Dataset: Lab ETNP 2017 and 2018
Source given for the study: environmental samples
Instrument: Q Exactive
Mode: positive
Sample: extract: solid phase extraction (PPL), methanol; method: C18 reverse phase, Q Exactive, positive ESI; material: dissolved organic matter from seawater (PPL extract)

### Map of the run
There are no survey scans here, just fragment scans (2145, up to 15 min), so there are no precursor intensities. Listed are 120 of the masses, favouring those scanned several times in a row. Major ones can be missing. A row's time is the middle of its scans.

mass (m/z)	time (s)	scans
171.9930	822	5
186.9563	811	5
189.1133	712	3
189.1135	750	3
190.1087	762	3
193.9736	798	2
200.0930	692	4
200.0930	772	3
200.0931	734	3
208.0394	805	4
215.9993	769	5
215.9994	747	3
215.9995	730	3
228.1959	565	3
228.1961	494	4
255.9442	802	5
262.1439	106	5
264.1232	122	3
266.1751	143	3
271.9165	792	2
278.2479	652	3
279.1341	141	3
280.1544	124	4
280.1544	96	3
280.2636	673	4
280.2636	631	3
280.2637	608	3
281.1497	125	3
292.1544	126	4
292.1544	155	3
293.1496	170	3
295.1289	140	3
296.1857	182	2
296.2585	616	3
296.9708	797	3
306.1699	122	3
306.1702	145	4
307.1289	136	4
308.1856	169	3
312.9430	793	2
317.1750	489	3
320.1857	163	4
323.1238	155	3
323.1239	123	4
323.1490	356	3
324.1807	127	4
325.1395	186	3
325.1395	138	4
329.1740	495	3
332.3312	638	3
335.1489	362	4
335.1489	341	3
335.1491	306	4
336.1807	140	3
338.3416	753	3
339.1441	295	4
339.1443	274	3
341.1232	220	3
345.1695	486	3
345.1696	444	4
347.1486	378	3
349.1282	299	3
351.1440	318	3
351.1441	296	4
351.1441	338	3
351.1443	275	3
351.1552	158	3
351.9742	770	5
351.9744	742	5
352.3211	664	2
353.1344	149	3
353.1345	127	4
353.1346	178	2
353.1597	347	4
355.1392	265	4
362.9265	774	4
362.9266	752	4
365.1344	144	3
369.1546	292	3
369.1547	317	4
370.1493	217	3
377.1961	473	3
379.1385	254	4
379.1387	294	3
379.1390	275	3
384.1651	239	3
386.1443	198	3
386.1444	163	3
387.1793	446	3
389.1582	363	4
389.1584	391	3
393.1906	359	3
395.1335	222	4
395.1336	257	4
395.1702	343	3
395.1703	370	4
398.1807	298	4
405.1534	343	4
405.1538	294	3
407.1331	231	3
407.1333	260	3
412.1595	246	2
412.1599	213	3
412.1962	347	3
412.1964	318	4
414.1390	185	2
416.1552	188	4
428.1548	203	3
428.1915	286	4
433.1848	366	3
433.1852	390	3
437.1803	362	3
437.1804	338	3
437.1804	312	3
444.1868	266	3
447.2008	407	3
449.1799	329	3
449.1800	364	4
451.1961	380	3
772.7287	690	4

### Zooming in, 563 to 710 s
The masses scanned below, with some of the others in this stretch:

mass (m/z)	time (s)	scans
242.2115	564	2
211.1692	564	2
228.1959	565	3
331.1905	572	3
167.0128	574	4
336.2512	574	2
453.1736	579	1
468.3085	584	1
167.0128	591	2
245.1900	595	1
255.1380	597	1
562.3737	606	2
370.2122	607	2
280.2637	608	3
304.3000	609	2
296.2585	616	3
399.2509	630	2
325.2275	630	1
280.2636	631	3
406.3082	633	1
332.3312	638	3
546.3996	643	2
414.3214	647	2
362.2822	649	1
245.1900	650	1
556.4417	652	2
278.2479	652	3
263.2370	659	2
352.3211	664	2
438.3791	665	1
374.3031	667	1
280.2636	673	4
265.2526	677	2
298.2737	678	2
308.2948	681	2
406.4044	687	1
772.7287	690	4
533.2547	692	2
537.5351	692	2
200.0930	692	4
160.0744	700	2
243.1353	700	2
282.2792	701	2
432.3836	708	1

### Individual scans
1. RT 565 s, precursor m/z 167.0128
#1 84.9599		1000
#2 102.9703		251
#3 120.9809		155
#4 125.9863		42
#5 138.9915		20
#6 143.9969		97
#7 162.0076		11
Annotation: Reads as inorganic or metal-containing ion.

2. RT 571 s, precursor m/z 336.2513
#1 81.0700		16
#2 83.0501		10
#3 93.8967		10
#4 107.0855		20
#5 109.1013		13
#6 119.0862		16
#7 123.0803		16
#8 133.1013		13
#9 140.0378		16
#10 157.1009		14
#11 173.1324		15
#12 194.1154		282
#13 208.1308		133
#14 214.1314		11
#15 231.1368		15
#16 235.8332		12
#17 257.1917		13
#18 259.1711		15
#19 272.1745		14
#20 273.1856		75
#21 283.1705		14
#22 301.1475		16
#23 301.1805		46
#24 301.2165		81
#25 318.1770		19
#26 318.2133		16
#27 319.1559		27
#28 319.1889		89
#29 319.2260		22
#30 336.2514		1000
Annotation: Ion C18H35NNaO3+, likely [M+Na]+ of C18H35NO3; structure open. This scan alone may not settle the call.
Annotated peaks: m/z 81.0700 C6H9+ | m/z 107.0855 C8H11+ | m/z 109.1013 C8H13+ | m/z 119.0862 C9H11+ | m/z 123.0803 C8H11O+ | m/z 133.1013 C10H13+ | m/z 157.1009 C12H13+ | m/z 173.1324 C13H17+ | m/z 194.1154 C9H17NNaO2+ | m/z 208.1308 C10H19NNaO2+ | m/z 336.2514 C18H35NNaO3+ precursor
Chance of each structure for C18H35NO3 [M+Na]+: 0.31 N-palmitoylglycine, CCCCCCCCCCCCCCCC(=O)NCC(=O)O | 0.69 other

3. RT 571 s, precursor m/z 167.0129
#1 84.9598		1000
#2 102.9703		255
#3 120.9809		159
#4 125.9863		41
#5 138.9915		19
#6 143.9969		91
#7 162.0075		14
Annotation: Reads as inorganic or metal-containing ion.

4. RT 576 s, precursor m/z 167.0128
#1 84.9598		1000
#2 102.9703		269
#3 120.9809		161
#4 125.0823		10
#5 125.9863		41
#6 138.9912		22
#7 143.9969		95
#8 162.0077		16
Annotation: Reads as inorganic or metal-containing ion.

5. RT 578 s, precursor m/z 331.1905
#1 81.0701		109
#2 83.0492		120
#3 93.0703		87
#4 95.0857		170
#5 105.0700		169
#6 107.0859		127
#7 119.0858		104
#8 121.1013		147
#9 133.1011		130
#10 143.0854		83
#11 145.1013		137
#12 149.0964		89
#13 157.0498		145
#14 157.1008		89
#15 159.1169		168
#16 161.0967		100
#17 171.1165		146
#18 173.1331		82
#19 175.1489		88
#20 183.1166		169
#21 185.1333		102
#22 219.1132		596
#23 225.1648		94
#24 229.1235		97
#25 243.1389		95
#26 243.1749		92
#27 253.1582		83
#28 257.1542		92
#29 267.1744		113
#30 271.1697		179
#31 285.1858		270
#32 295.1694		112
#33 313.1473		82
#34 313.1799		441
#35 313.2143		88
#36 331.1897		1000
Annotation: The ion is C20H27O4+.
Annotated peaks: m/z 81.0701 C6H9+ | m/z 83.0492 C5H7O+ | m/z 93.0703 C7H9+ | m/z 95.0857 C7H11+ | m/z 105.0700 C8H9+ | m/z 107.0859 C8H11+ | m/z 119.0858 C9H11+ | m/z 121.1013 C9H13+ | m/z 133.1011 C10H13+ | m/z 143.0854 C11H11+ | m/z 145.1013 C11H13+ | m/z 149.0964 C10H13O+ | m/z 157.0498 C7H9O4+ | m/z 157.1008 C12H13+ | m/z 159.1169 C12H15+ | m/z 161.0967 C11H13O+ | m/z 171.1165 C13H15+ | m/z 173.1331 C13H17+ | m/z 175.1489 C13H19+ | m/z 183.1166 C14H15+ | m/z 185.1333 C14H17+ | m/z 225.1648 C17H21+ | m/z 229.1235 C15H17O2+ | m/z 243.1389 C16H19O2+ loss of C4H8O2 | m/z 243.1749 C17H23O+ loss of C3H4O3 | m/z 253.1582 C18H21O+ loss of C2H6O3 | m/z 257.1542 C17H21O2+ loss of C3H6O2 | m/z 267.1744 C19H23O+ loss of CH2O2 + H2O | m/z 271.1697 C18H23O2+ loss of C2H4O2 | m/z 285.1858 C19H25O2+ loss of CH2O2 | m/z 295.1694 C20H23O2+ loss of 2 H2O | m/z 313.1799 C20H25O3+ loss of H2O | m/z 331.1897 C20H27O4+ precursor

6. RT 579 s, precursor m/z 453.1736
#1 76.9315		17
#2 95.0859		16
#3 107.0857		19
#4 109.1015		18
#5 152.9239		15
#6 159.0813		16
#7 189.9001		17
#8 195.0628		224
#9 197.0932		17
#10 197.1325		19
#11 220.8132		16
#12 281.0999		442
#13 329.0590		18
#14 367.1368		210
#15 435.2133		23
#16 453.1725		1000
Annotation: Ion C20H30NaO10+, likely [M+Na]+ of C20H30O10; structure open.
Annotated peaks: m/z 107.0857 C8H11+ | m/z 109.1015 C8H13+ | m/z 195.0628 C8H12NaO4+ | m/z 197.1325 C15H17+ | m/z 281.0999 C12H18NaO6+ | m/z 367.1368 C16H24NaO8+ loss of C4H6O2 | m/z 453.1725 C20H30NaO10+ precursor
Chance of each structure for C20H30O10 [M+Na]+: 0.51 CC1CC(=O)OC(C)CC(=O)OC(C)CC(=O)OC(C)CC(=O)OC(C)CC(=O)O1 | 0.04 CCC1OC(=O)C(CC)OC(=O)C(CC)OC(=O)C(CC)OC(=O)C(CC)OC1=O | 0.45 other

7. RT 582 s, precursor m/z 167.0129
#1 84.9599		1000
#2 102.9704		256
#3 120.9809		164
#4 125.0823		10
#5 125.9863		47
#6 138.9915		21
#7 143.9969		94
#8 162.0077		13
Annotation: Reads as inorganic or metal-containing ion.

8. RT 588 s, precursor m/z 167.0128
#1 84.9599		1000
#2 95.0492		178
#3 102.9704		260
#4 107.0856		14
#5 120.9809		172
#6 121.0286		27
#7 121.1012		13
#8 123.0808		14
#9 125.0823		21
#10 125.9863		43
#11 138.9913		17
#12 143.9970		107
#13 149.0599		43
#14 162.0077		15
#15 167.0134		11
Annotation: Reads as inorganic or metal-containing ion.

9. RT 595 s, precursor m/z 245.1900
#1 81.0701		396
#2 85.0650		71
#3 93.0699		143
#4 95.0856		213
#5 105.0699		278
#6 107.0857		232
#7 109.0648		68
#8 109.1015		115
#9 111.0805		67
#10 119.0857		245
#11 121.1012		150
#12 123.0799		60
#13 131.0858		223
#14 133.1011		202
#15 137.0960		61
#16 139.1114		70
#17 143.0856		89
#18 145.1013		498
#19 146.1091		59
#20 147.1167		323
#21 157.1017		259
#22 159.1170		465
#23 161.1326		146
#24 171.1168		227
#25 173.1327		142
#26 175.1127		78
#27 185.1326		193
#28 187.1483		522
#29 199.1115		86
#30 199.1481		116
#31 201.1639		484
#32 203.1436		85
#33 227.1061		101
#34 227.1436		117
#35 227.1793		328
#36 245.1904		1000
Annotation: The ion is C17H25O+.
Annotated peaks: m/z 81.0701 C6H9+ | m/z 85.0650 C5H9O+ | m/z 93.0699 C7H9+ | m/z 95.0856 C7H11+ | m/z 105.0699 C8H9+ | m/z 107.0857 C8H11+ | m/z 109.0648 C7H9O+ | m/z 109.1015 C8H13+ | m/z 111.0805 C7H11O+ | m/z 119.0857 C9H11+ | m/z 121.1012 C9H13+ | m/z 123.0799 C8H11O+ | m/z 131.0858 C10H11+ | m/z 133.1011 C10H13+ | m/z 137.0960 C9H13O+ | m/z 139.1114 C9H15O+ | m/z 143.0856 C11H11+ | m/z 145.1013 C11H13+ | m/z 146.1091 C11H14+• | m/z 147.1167 C11H15+ loss of C6H10O | m/z 157.1017 C12H13+ loss of C5H12O | m/z 159.1170 C12H15+ loss of C5H10O | m/z 161.1326 C12H17+ loss of C5H8O | m/z 171.1168 C13H15+ loss of C4H10O | m/z 173.1327 C13H17+ loss of C4H8O | m/z 175.1127 C12H15O+ loss of C5H10 | m/z 185.1326 C14H17+ loss of C3H8O | m/z 187.1483 C14H19+ loss of C3H6O | m/z 199.1481 C15H19+ loss of C2H6O | m/z 201.1639 C15H21+ loss of C2H4O | m/z 203.1436 C14H19O+ loss of C3H6 | m/z 227.1793 C17H23+ loss of H2O | m/z 245.1904 C17H25O+ precursor

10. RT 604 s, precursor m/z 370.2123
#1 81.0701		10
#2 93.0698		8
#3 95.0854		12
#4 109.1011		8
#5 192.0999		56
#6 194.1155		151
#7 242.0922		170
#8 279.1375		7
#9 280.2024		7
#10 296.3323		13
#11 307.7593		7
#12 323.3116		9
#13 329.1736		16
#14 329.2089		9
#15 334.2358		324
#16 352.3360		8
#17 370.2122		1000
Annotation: Best ion formula, uncertain: C18H34ClNNaO3+.
Annotated peaks: m/z 192.0999 C9H15NNaO2+ | m/z 194.1155 C9H17NNaO2+ | m/z 242.0922 C10H18ClNNaO2+ | m/z 334.2358 C18H33NNaO3+ loss of HCl | m/z 370.2122 C18H34ClNNaO3+ precursor

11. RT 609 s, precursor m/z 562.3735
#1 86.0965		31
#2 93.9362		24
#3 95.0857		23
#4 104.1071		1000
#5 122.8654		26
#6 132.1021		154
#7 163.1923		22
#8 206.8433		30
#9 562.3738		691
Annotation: Tentatively LDGCC 22:6, CCC=CCC=CCC=CCC=CCC=CCC=CCCC(=O)OCC(O)COC(OCC[N+](C)(C)C)C(=O)[O-] or a related isomer (C32H51NO7, [M+H]+).
Annotated peaks: m/z 104.1071 C5H14NO+ | m/z 132.1021 C6H14NO2+ | m/z 562.3738 C32H52NO7+ precursor

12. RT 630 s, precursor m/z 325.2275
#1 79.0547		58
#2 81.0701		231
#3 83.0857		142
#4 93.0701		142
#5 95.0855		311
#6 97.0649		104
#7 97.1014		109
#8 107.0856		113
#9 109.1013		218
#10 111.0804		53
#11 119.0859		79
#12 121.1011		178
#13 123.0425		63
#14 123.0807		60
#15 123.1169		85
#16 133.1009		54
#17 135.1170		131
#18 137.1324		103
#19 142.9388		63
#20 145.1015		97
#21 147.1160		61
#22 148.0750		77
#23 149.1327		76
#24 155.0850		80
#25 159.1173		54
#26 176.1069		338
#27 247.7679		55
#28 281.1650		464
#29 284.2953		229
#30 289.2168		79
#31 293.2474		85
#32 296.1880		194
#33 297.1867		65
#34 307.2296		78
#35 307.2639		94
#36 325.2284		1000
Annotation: The ion is C21H29N2O+. Class: Benzene and substituted derivatives.
Annotated peaks: m/z 79.0547 C6H7+ | m/z 81.0701 C6H9+ | m/z 83.0857 C6H11+ | m/z 93.0701 C7H9+ | m/z 95.0855 C7H11+ | m/z 97.0649 C6H9O+ | m/z 97.1014 C7H13+ | m/z 107.0856 C8H11+ | m/z 109.1013 C8H13+ | m/z 111.0804 C7H11O+ | m/z 119.0859 C9H11+ | m/z 121.1011 C9H13+ | m/z 123.0807 C8H11O+ | m/z 123.1169 C9H15+ | m/z 133.1009 C10H13+ | m/z 135.1170 C10H15+ | m/z 137.1324 C10H17+ | m/z 145.1015 C11H13+ | m/z 147.1160 C11H15+ | m/z 148.0750 C9H10NO+ | m/z 149.1327 C11H17+ | m/z 155.0850 C12H11+ | m/z 159.1173 C12H15+ | m/z 176.1069 C11H14NO+ | m/z 281.1650 C18H21N2O+ loss of C3H8 | m/z 296.1880 C19H24N2O+• | m/z 325.2284 C21H29N2O+ precursor

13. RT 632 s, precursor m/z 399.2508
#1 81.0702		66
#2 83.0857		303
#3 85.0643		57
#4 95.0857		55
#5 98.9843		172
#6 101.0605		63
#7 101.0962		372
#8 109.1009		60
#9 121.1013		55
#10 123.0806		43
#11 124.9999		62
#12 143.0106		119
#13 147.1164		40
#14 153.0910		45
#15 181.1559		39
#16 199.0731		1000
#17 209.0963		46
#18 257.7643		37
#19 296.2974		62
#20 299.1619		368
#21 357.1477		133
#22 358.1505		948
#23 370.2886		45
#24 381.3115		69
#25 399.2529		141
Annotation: Likely Tri(butoxyethyl)phosphate, CCCCOCCOP(=O)(OCCOCCCC)OCCOCCCC (C18H39O7P, [M+H]+).
Annotated peaks: m/z 81.0702 C6H9+ | m/z 83.0857 C6H11+ | m/z 85.0643 C5H9O+ | m/z 95.0857 C7H11+ | m/z 98.9843 H4O4P+ | m/z 101.0605 C5H9O2+ | m/z 101.0962 C6H13O+ from *CCOCCCC | m/z 109.1009 C8H13+ | m/z 121.1013 C9H13+ | m/z 123.0806 C8H11O+ | m/z 124.9999 C2H6O4P+ | m/z 143.0106 C2H8O5P+ | m/z 147.1164 C11H15+ | m/z 153.0910 C9H13O2+ | m/z 199.0731 C6H16O5P+ | m/z 299.1619 C12H28O6P+ from *OP(=O)(OCCOCCCC)OCCOCCCC | m/z 399.2529 C18H40O7P+ precursor
Chance of each structure for C18H39O7P [M+H]+: 0.89 Tri(butoxyethyl)phosphate, CCCCOCCOP(=O)(OCCOCCCC)OCCOCCCC | 0.11 other

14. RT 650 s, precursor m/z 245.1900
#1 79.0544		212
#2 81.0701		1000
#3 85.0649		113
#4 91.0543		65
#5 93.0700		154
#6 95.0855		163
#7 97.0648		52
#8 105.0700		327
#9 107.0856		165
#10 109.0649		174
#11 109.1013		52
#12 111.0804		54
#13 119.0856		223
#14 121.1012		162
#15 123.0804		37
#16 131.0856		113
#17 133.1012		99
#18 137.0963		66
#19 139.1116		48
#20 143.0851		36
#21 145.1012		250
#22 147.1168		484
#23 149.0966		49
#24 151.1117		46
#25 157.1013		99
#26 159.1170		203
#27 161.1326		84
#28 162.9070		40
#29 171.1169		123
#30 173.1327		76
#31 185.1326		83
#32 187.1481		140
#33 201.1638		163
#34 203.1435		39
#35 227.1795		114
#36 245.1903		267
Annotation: The ion is C17H25O+.
Annotated peaks: m/z 79.0544 C6H7+ | m/z 81.0701 C6H9+ | m/z 85.0649 C5H9O+ | m/z 91.0543 C7H7+ | m/z 93.0700 C7H9+ | m/z 95.0855 C7H11+ | m/z 97.0648 C6H9O+ | m/z 105.0700 C8H9+ | m/z 107.0856 C8H11+ | m/z 109.0649 C7H9O+ | m/z 109.1013 C8H13+ | m/z 111.0804 C7H11O+ | m/z 119.0856 C9H11+ | m/z 121.1012 C9H13+ | m/z 131.0856 C10H11+ | m/z 133.1012 C10H13+ | m/z 137.0963 C9H13O+ | m/z 139.1116 C9H15O+ | m/z 145.1012 C11H13+ | m/z 147.1168 C11H15+ loss of C6H10O | m/z 149.0966 C10H13O+ loss of C7H12 | m/z 151.1117 C10H15O+ loss of C7H10 | m/z 157.1013 C12H13+ loss of C5H12O | m/z 159.1170 C12H15+ loss of C5H10O | m/z 161.1326 C12H17+ loss of C5H8O | m/z 171.1169 C13H15+ loss of C4H10O | m/z 173.1327 C13H17+ loss of C4H8O | m/z 185.1326 C14H17+ loss of C3H8O | m/z 187.1481 C14H19+ loss of C3H6O | m/z 201.1638 C15H21+ loss of C2H4O | m/z 227.1795 C17H23+ loss of H2O | m/z 245.1903 C17H25O+ precursor

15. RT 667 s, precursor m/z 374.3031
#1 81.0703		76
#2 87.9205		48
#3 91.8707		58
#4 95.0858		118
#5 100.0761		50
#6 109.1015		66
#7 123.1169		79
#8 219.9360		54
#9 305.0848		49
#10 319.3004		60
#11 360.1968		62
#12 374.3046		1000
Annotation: The ion is C22H41NNaO2+. Another ion of the same compound would help confirm this.
Annotated peaks: m/z 81.0703 C6H9+ | m/z 95.0858 C7H11+ | m/z 100.0761 C5H10NO+ | m/z 109.1015 C8H13+ | m/z 123.1169 C9H15+ | m/z 319.3004 C22H39O+ loss of H2NNaO | m/z 374.3046 C22H41NNaO2+ precursor

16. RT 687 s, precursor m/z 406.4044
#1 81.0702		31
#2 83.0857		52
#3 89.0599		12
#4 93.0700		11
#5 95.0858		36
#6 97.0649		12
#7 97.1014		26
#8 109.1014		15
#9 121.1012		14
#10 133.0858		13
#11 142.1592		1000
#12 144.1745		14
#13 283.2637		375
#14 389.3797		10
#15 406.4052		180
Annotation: The ion is C27H52NO+.
Annotated peaks: m/z 83.0857 C6H11+ | m/z 142.1592 C9H20N+ | m/z 406.4052 C27H52NO+ precursor

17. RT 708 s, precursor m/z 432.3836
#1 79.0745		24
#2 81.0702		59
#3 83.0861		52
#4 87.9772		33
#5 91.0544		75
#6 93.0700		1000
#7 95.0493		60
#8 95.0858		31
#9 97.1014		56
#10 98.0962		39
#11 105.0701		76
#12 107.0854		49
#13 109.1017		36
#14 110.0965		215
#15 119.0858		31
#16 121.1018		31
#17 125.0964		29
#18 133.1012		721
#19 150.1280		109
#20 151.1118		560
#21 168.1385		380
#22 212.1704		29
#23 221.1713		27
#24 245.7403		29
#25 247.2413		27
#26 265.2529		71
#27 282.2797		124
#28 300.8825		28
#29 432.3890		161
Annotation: Ion C28H50NO2+, likely [M+H]+ of C28H49NO2; structure open.
Annotated peaks: m/z 81.0702 C6H9+ | m/z 83.0861 C6H11+ | m/z 91.0544 C7H7+ | m/z 93.0700 C7H9+ | m/z 95.0493 C6H7O+ | m/z 97.1014 C7H13+ | m/z 105.0701 C8H9+ | m/z 107.0854 C8H11+ | m/z 110.0965 C7H12N+ | m/z 133.1012 C10H13+ | m/z 150.1280 C10H16N+ | m/z 151.1118 C10H15O+ | m/z 168.1385 C10H18NO+ | m/z 265.2529 C18H33O+ | m/z 282.2797 C18H36NO+ | m/z 432.3890 C28H50NO2+ precursor

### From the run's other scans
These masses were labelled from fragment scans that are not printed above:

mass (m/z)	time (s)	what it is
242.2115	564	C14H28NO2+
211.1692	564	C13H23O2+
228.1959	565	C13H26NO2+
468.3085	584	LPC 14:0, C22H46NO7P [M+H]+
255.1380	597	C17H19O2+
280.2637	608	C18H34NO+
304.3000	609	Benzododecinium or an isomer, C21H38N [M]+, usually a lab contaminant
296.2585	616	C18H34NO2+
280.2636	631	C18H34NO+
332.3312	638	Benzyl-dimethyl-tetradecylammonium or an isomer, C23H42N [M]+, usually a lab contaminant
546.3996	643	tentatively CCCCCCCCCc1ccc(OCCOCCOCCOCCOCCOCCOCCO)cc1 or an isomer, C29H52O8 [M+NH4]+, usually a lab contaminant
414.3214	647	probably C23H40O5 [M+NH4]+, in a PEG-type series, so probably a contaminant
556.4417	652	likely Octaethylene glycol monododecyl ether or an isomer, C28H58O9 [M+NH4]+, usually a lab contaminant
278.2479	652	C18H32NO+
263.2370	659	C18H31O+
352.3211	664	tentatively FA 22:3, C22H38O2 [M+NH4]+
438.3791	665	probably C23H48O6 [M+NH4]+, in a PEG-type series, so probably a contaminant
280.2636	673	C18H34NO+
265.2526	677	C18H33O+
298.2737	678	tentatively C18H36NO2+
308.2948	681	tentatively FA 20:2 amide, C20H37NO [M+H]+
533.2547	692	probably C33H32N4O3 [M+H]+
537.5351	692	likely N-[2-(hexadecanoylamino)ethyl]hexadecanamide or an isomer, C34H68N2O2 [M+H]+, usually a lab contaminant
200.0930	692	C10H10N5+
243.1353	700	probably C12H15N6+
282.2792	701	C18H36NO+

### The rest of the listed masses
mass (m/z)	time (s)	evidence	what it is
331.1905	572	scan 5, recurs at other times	C20H27O4+ (perhaps background, or a peak's tail)
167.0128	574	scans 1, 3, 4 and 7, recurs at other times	probably an inorganic or metal-containing ion (perhaps background, or a peak's tail)
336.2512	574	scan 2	probably C18H35NO3 [M+Na]+
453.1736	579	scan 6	probably C20H30O10 [M+Na]+
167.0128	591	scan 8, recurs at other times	probably an inorganic or metal-containing ion (perhaps background, or a peak's tail)
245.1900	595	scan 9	C17H25O+
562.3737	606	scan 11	tentatively LDGCC 22:6 or an isomer, C32H51NO7 [M+H]+
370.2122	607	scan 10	tentatively C18H34ClNNaO3+
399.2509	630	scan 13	likely Tri(butoxyethyl)phosphate, C18H39O7P [M+H]+, usually a lab contaminant
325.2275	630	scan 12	C21H29N2O+
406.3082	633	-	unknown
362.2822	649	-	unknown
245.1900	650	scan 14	C17H25O+
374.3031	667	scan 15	probably C22H41NNaO2+
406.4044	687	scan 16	C27H52NO+
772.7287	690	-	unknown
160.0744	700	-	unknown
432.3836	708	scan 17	probably C28H49NO2 [M+H]+